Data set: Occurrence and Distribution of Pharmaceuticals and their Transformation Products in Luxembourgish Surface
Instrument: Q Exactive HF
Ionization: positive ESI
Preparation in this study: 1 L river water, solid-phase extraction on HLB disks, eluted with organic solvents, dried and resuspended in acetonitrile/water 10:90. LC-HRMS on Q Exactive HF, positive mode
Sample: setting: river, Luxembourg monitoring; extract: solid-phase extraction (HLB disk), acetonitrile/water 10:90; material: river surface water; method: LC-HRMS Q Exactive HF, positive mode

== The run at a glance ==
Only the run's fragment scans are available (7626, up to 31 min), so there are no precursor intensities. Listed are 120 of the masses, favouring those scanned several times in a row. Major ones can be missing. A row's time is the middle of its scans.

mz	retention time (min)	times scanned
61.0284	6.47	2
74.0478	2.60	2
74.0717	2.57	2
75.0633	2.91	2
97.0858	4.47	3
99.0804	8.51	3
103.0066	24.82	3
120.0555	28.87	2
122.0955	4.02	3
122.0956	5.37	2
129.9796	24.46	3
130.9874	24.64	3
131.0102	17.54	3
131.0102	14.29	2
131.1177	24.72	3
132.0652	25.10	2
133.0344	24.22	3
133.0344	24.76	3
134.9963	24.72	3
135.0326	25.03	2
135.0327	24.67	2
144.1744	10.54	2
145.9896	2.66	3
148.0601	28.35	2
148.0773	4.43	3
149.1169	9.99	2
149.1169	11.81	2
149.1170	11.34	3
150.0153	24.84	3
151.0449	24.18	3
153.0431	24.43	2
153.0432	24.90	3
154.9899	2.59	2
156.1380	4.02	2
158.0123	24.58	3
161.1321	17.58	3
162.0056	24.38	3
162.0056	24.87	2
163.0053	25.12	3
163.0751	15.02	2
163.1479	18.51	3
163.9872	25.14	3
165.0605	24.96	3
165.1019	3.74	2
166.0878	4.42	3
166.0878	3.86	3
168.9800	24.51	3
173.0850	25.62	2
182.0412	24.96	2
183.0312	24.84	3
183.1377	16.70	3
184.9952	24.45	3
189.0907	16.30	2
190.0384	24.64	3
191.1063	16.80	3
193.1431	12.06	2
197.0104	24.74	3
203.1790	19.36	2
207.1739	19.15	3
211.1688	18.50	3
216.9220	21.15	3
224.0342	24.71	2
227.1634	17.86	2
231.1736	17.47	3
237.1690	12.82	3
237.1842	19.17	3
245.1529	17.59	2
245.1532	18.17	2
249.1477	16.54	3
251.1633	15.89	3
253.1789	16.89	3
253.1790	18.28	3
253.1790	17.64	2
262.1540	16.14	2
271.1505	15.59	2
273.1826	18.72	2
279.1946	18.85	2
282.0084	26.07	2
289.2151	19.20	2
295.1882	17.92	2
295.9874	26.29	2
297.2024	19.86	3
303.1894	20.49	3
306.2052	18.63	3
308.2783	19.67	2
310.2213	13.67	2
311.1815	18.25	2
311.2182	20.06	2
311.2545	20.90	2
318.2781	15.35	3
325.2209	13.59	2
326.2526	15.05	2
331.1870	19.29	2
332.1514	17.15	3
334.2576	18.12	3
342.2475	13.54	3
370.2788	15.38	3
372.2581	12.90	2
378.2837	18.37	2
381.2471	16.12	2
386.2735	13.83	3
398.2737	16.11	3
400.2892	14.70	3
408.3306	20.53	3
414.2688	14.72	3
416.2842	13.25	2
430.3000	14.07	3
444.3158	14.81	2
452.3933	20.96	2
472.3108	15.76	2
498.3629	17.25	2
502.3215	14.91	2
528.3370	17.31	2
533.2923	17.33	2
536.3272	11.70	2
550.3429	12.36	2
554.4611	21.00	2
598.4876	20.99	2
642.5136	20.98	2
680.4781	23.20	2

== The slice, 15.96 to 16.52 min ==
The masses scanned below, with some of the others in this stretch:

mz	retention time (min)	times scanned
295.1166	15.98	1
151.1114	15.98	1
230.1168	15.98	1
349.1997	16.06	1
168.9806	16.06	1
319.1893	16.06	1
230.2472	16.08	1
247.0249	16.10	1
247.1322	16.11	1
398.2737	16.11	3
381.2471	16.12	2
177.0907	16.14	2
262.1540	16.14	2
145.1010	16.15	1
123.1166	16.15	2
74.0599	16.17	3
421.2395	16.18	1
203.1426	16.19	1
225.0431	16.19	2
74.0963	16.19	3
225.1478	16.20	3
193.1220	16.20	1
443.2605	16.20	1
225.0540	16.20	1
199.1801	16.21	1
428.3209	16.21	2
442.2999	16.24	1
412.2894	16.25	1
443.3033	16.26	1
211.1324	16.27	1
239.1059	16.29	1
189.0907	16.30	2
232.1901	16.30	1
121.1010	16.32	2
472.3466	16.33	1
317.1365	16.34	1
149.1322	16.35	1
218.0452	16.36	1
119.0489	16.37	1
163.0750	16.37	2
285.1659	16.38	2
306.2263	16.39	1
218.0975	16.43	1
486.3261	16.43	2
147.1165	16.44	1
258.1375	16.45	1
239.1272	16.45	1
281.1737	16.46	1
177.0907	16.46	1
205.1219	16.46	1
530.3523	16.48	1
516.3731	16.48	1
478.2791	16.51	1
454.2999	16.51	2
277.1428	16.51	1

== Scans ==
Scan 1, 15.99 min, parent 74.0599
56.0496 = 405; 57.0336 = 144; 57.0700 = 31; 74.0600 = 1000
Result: Ion formula probably C3H8NO+. Estimated probability 0.89.
Structure candidates for C3H7NO [M+H]+, most likely first:
0.15 2-aminoprop-2-en-1-ol, C=C(N)CO
0.11 N-Methylacetamide, CNC(C)=O
0.09 Propanamide, CCC(N)=O
0.08 3-aminoprop-2-en-1-ol, NC=CCO
0.07 Aminoacetone, CC(=O)CN
0.50 other
Annotated peaks:
56.0496 = C3H6N+ (H2O lost)
57.0336 = C3H5O+ (NH3 lost)
74.0600 = precursor

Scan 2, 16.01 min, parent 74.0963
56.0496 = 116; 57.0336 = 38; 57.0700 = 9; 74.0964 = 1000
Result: Ion formula probably C4H12N+. May be an in-source fragment.

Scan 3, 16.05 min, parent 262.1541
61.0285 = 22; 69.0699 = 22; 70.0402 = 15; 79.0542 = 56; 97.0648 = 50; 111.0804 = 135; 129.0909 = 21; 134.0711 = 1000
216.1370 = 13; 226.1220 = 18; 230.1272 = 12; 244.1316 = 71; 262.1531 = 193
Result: C14H20N3O2+; most likely C14H19N3O2 as [M+H]+. No structure assigned. Estimated probability 0.78.
Annotated peaks:
79.0542 = C6H7+ (C8H13N3O2 lost)
97.0648 = C6H9O+ (C8H11N3O lost)
111.0804 = C7H11O+ (C7H9N3O lost)
134.0711 = C7H8N3+ (C7H12O2 lost)
262.1531 = precursor

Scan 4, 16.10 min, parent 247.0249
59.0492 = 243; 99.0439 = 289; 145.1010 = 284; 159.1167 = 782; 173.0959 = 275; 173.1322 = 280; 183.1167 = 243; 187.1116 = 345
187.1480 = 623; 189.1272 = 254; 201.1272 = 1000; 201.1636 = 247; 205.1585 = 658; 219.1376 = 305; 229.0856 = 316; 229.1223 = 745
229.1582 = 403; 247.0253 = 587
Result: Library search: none. No formula scored well.

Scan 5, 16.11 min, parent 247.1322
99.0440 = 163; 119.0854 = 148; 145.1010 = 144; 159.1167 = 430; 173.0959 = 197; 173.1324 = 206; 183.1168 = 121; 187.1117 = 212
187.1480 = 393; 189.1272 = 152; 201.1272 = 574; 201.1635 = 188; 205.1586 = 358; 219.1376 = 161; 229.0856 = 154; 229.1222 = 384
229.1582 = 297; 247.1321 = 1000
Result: The ion is C15H19O3+. Estimated probability 1.00.
Annotated peaks:
99.0440 = C5H7O2+ (C10H12O lost)
119.0854 = C9H11+ (C6H8O3 lost)
145.1010 = C11H13+ (C4H6O3 lost)
159.1167 = C12H15+ (C3H4O3 lost)
173.0959 = C12H13O+ (C3H6O2 lost)
173.1324 = C13H17+ (C2H2O3 lost)
183.1168 = C14H15+ (CH2O2 + H2O lost)
187.1117 = C13H15O+ (C2H4O2 lost)
189.1272 = C13H17O+ (C2H2O2 lost)
201.1272 = C14H17O+ (CH2O2 lost)
219.1376 = C14H19O2+ (CO lost)
229.1222 = C15H17O2+ (H2O lost)
247.1321 = precursor

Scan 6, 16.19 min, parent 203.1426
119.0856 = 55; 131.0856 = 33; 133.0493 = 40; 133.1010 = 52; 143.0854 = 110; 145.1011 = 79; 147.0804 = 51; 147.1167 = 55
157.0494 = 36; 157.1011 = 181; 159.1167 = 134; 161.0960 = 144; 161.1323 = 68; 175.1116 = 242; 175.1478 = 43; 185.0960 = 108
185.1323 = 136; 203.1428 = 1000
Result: The ion is C14H19O+. Estimated probability 1.00.
Annotated peaks:
119.0856 = C9H11+ (C5H8O lost)
131.0856 = C10H11+ (C4H8O lost)
133.1010 = C10H13+ (C4H6O lost)
143.0854 = C11H11+ (C3H8O lost)
145.1011 = C11H13+ (C3H6O lost)
147.0804 = C10H11O+ (C4H8 lost)
147.1167 = C11H15+ (C3H4O lost)
157.1011 = C12H13+ (C2H6O lost)
159.1167 = C12H15+ (C2H4O lost)
161.0960 = C11H13O+ (C3H6 lost)
161.1323 = C12H17+ (C2H2O lost)
175.1116 = C12H15O+ (C2H4 lost)
175.1478 = C13H19+ (CO lost)
185.1323 = C14H17+ (H2O lost)
203.1428 = precursor

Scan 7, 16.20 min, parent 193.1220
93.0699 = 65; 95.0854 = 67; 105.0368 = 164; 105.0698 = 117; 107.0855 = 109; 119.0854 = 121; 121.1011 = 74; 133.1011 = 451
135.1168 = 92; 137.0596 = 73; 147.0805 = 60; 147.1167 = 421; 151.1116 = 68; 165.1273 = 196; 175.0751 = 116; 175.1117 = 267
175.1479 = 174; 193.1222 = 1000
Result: The ion is C12H17O2+. Estimated probability 1.00.
Annotated peaks:
93.0699 = C7H9+ (C5H8O2 lost)
95.0854 = C7H11+ (C5H6O2 lost)
105.0698 = C8H9+ (C4H8O2 lost)
107.0855 = C8H11+ (C4H6O2 lost)
119.0854 = C9H11+ (C3H6O2 lost)
121.1011 = C9H13+ (C3H4O2 lost)
133.1011 = C10H13+ (C2H4O2 lost)
135.1168 = C10H15+ (C2H2O2 lost)
137.0596 = C8H9O2+ (C4H8 lost)
147.0805 = C10H11O+ (C2H6O lost)
147.1167 = C11H15+ (CH2O2 lost)
151.1116 = C10H15O+ (C2H2O lost)
165.1273 = C11H17O+ (CO lost)
175.1117 = C12H15O+ (H2O lost)
193.1222 = precursor

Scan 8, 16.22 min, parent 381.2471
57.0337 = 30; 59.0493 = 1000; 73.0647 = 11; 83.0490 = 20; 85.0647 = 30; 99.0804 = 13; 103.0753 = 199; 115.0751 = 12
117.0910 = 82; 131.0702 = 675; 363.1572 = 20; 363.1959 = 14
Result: C18H37O8+; most likely C18H36O8 as [M+H]+. No structure assigned. Estimated probability 0.96. Likely class: Organooxygen compounds.
Structure candidates for C18H36O8 [M+H]+, most likely first:
0.18 CC(O)COC(C)COC(C)COC(C)COC(C)COC(C)C(=O)O (in silico)
0.05 CC(O)COC(C)COC(C)COC(C)C(=O)OC(C)COC(C)CO
0.03 CC(O)COC(C)COC(C)COC(C)COC(C)COCCC(=O)O
0.74 other
Annotated peaks:
59.0493 = C3H7O+
103.0753 = C5H11O2+
117.0910 = C6H13O2+
131.0702 = C6H11O3+

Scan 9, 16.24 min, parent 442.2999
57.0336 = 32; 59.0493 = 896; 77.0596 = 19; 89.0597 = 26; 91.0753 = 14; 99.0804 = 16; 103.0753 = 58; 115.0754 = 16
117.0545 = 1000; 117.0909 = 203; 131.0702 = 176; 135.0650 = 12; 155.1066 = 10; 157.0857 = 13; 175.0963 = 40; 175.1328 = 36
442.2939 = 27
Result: C20H44NO9+; most likely C20H40O9 as [M+NH4]+. No structure assigned. Estimated probability 0.96.
Annotated peaks:
59.0493 = C3H7O+
103.0753 = C5H11O2+
117.0545 = C5H9O3+
117.0909 = C6H13O2+
131.0702 = C6H11O3+

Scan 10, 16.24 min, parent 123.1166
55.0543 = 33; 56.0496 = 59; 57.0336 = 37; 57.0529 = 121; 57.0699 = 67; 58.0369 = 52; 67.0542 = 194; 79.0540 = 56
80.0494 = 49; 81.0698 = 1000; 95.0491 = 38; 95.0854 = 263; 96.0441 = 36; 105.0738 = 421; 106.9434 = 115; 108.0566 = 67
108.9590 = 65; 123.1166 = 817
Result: The ion is C9H15+. Estimated probability 0.99.
Annotated peaks:
57.0699 = C4H9+ (C5H6 lost)
67.0542 = C5H7+ (C4H8 lost)
79.0540 = C6H7+ (C3H8 lost)
81.0698 = C6H9+ (C3H6 lost)
95.0854 = C7H11+ (C2H4 lost)
123.1166 = precursor

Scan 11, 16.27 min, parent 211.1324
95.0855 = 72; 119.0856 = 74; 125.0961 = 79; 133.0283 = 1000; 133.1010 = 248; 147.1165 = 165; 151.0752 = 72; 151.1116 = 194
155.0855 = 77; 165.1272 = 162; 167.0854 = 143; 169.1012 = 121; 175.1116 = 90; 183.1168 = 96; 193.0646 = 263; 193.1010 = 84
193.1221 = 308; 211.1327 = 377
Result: The ion is C12H19O3+.

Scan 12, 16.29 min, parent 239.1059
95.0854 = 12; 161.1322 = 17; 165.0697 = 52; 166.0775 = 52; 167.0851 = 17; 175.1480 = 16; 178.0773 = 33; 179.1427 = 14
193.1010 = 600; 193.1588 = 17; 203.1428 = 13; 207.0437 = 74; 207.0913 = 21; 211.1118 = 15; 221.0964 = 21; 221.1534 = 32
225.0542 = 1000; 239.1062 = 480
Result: C16H15O2+; most likely C16H14O2 as [M+H]+. No structure assigned.

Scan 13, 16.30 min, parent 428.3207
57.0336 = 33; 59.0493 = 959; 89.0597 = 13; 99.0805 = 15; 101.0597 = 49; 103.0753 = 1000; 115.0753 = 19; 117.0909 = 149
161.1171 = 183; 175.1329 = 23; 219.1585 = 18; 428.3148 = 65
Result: C20H46NO8+; most likely C20H42O8 as [M+NH4]+. No structure assigned. Estimated probability 0.98.
Structure candidates for C20H42O8 [M+NH4]+, most likely first:
0.13 CC(O)COC(C)COC(C)COC(C)COC(C)COC(C)COCCO (in silico)
0.04 CC(CO)OCC(C)OCC(C)OCC(C)OCC(C)OCC(C)OCCO (in silico)
0.83 other
Annotated peaks:
59.0493 = C3H7O+
101.0597 = C5H9O2+
103.0753 = C5H11O2+
117.0909 = C6H13O2+
161.1171 = C8H17O3+

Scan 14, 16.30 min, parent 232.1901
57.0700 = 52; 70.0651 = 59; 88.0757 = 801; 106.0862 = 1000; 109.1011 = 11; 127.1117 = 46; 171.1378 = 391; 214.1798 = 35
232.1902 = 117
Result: Likely N,N-bis(2-hydroxyethyl)octanamide, CCCCCCCC(=O)N(CCO)CCO (C12H25NO3, [M+H]+). Estimated probability 0.78. Likely class: Fatty Acyls.
Structure candidates for C12H25NO3 [M+H]+, most likely first:
0.78 N,N-bis(2-hydroxyethyl)octanamide, CCCCCCCC(=O)N(CCO)CCO
0.22 other
Annotated peaks:
57.0700 = C4H9+ from *CCCC
70.0651 = C4H8N+ (C8H18O3 lost)
88.0757 = C4H10NO+ (C8H16O2 lost)
106.0862 = C4H12NO2+ from *N(CCO)CCO
127.1117 = C8H15O+ from *C(=O)CCCCCCC
171.1378 = C10H19O2+ (C2H7NO lost)
232.1902 = precursor

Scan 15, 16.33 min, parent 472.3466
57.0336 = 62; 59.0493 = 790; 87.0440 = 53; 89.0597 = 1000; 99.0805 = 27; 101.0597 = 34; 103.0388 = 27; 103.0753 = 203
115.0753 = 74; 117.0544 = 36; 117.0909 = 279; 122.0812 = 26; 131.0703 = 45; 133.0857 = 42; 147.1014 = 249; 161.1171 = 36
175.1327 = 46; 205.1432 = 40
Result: C22H50NO9+; most likely C22H46O9 as [M+NH4]+. No structure assigned. Estimated probability 0.92. Likely class: Organooxygen compounds.
Annotated peaks:
57.0336 = C3H5O+
59.0493 = C3H7O+
87.0440 = C4H7O2+
89.0597 = C4H9O2+
103.0753 = C5H11O2+
115.0753 = C6H11O2+
117.0909 = C6H13O2+
131.0703 = C6H11O3+
133.0857 = C6H13O3+
147.1014 = C7H15O3+
175.1327 = C9H19O3+

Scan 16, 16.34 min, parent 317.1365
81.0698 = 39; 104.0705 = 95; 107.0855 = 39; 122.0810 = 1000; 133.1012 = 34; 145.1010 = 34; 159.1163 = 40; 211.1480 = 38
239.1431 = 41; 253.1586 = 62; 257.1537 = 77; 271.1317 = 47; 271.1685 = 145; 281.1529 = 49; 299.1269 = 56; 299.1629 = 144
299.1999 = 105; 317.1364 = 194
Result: Ion formula probably C16H22NaO5+. Another ion of the same compound would help confirm this. Some main peaks are unassigned, so the spectrum may be mixed.

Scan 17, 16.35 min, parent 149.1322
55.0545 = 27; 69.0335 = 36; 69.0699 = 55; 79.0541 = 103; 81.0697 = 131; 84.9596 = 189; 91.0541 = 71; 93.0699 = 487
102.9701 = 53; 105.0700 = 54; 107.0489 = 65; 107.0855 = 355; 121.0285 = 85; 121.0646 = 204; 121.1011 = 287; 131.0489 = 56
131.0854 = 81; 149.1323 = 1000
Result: The ion is C11H17+. Estimated probability 1.00.
Annotated peaks:
55.0545 = C4H7+ (C7H10 lost)
69.0699 = C5H9+ (C6H8 lost)
79.0541 = C6H7+ (C5H10 lost)
81.0697 = C6H9+ (C5H8 lost)
91.0541 = C7H7+ (C4H10 lost)
93.0699 = C7H9+ (C4H8 lost)
105.0700 = C8H9+ (C3H8 lost)
107.0855 = C8H11+ (C3H6 lost)
121.1011 = C9H13+ (C2H4 lost)
149.1323 = precursor

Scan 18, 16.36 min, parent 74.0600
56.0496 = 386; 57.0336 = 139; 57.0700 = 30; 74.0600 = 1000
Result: Ion formula probably C3H8NO+. Estimated probability 0.89.
Structure candidates for C3H7NO [M+H]+, most likely first:
0.15 2-aminoprop-2-en-1-ol, C=C(N)CO
0.11 N-Methylacetamide, CNC(C)=O
0.09 Propanamide, CCC(N)=O
0.08 3-aminoprop-2-en-1-ol, NC=CCO
0.07 Aminoacetone, CC(=O)CN
0.50 other
Annotated peaks:
56.0496 = C3H6N+ (H2O lost)
57.0336 = C3H5O+ (NH3 lost)
74.0600 = precursor

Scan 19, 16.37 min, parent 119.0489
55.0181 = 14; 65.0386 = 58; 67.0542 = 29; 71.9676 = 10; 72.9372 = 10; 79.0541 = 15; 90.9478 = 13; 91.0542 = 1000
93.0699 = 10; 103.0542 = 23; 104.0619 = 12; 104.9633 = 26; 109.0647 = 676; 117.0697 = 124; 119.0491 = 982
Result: The ion is C8H7O+. Estimated probability 1.00.
Annotated peaks:
65.0386 = C5H5+ (C3H2O lost)
91.0542 = C7H7+ (CO lost)
119.0491 = precursor

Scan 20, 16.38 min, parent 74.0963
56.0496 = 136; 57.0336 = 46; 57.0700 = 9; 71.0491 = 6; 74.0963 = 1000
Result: Ion formula probably C4H12N+.

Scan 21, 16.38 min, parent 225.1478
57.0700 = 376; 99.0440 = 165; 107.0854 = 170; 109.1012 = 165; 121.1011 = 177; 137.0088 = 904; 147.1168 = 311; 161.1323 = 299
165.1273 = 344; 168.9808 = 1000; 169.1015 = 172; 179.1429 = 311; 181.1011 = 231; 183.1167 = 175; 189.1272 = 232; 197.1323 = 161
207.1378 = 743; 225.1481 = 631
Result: Ion formula probably C13H21O3+. Estimated probability 0.63.
Annotated peaks:
57.0700 = C4H9+ (C9H12O3 lost)
99.0440 = C5H7O2+ (C8H14O lost)
107.0854 = C8H11+ (C5H10O3 lost)
109.1012 = C8H13+ (C5H8O3 lost)
121.1011 = C9H13+ (C4H8O3 lost)
147.1168 = C11H15+ (C2H6O3 lost)
161.1323 = C12H17+ (CH2O2 + H2O lost)
165.1273 = C11H17O+ (C2H4O2 lost)
179.1429 = C12H19O+ (CH2O2 lost)
189.1272 = C13H17O+ (2 H2O lost)
207.1378 = C13H19O2+ (H2O lost)
225.1481 = precursor

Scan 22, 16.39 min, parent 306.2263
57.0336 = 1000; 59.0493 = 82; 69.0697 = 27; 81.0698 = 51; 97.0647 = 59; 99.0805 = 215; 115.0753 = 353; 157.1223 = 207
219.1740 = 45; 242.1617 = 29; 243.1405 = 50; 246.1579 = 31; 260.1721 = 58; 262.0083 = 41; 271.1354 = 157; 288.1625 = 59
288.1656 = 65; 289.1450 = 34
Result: C15H32NO5+; most likely C15H28O5 as [M+NH4]+. No structure assigned. Estimated probability 0.93.
Annotated peaks:
57.0336 = C3H5O+
59.0493 = C3H7O+
81.0698 = C6H9+
97.0647 = C6H9O+
99.0805 = C6H11O+
115.0753 = C6H11O2+ (C9H21NO3 lost)
157.1223 = C9H17O2+ (C6H15NO3 lost)

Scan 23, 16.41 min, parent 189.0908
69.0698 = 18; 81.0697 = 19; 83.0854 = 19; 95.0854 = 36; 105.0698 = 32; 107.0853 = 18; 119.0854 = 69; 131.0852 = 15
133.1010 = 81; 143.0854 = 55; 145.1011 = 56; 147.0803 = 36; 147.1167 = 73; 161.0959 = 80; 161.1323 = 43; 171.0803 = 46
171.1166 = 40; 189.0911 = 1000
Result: The ion is C12H13O2+. Estimated probability 0.99.
Annotated peaks:
69.0698 = C5H9+ (C7H4O2 lost)
81.0697 = C6H9+ (C6H4O2 lost)
105.0698 = C8H9+ (C4H4O2 lost)
107.0853 = C8H11+ (C4H2O2 lost)
119.0854 = C9H11+ (C3H2O2 lost)
131.0852 = C10H11+ (C2H2O2 lost)
133.1010 = C10H13+ (C2O2 lost)
143.0854 = C11H11+ (CH2O2 lost)
145.1011 = C11H13+ (CO2 lost)
147.0803 = C10H11O+ (C2H2O lost)
161.0959 = C11H13O+ (CO lost)
171.0803 = C12H11O+ (H2O lost)
189.0911 = precursor

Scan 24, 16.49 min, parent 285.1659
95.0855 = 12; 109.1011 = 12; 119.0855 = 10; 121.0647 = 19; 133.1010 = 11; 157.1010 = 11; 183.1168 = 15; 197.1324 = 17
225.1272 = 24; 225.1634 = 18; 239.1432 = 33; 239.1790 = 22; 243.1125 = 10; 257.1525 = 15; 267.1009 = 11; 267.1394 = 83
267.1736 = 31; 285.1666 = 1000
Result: Reads as calcium adduct ion (CaC13H29N2S+). Estimated probability 0.51.

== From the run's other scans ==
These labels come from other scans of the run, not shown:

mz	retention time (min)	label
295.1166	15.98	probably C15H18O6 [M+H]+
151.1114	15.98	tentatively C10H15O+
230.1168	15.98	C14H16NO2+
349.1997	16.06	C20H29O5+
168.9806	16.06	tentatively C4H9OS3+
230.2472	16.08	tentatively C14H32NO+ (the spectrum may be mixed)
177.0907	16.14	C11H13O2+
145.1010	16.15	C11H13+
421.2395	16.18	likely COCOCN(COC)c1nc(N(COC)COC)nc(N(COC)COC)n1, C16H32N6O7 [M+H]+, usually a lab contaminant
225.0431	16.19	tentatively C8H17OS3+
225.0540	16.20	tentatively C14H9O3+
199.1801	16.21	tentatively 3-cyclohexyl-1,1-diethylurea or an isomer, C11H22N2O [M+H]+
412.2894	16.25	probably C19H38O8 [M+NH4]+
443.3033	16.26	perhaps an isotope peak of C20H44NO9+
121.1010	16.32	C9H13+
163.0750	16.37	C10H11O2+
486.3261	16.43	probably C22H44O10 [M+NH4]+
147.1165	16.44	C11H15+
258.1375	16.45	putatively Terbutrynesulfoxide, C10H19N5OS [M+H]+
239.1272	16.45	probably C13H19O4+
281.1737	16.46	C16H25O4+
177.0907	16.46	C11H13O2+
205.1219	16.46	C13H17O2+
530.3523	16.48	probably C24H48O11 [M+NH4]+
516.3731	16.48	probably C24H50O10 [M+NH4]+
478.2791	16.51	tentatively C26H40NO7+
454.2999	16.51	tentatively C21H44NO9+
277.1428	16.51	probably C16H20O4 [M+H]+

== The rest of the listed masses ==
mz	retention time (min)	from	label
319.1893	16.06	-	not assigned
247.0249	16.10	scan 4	not assigned
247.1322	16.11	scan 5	C15H19O3+
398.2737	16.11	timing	probably [M+NH4]+ of the molecule that gives 381.2471 (C18H36O8)
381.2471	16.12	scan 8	probably C18H36O8 [M+H]+
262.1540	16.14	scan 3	probably C14H19N3O2 [M+H]+
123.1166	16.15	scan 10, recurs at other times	C9H15+ (perhaps background, or a peak's tail)
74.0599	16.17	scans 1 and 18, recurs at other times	tentatively C3H8NO+ (perhaps background, or a peak's tail)
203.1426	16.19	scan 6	C14H19O+
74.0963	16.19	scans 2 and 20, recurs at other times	tentatively C4H12N+ (perhaps background, or a peak's tail)
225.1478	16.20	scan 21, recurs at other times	tentatively C13H21O3+ (perhaps background, or a peak's tail)
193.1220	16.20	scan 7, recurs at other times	C12H17O2+ (perhaps background, or a peak's tail)
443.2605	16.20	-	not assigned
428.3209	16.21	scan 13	probably C20H42O8 [M+NH4]+
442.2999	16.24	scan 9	probably C20H40O9 [M+NH4]+
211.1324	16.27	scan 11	probably C12H19O3+
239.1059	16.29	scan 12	probably C16H14O2 [M+H]+
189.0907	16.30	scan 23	C12H13O2+
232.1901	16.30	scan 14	likely N,N-bis(2-hydroxyethyl)octanamide, C12H25NO3 [M+H]+, usually a lab contaminant
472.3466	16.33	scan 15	probably C22H46O9 [M+NH4]+
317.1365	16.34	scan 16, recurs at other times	tentatively C16H22NaO5+ (the spectrum may be mixed) (perhaps background, or a peak's tail)
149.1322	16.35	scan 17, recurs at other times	C11H17+ (perhaps background, or a peak's tail)
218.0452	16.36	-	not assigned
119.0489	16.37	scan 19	C8H7O+
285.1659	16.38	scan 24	probably a calcium adduct ion
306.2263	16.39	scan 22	probably C15H28O5 [M+NH4]+
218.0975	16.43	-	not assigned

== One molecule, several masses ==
- At 16.12 min, 2 masses probably come from one molecule, C18H36O8: 381.2471 [M+H]+ and 398.2737 [M+NH4]+.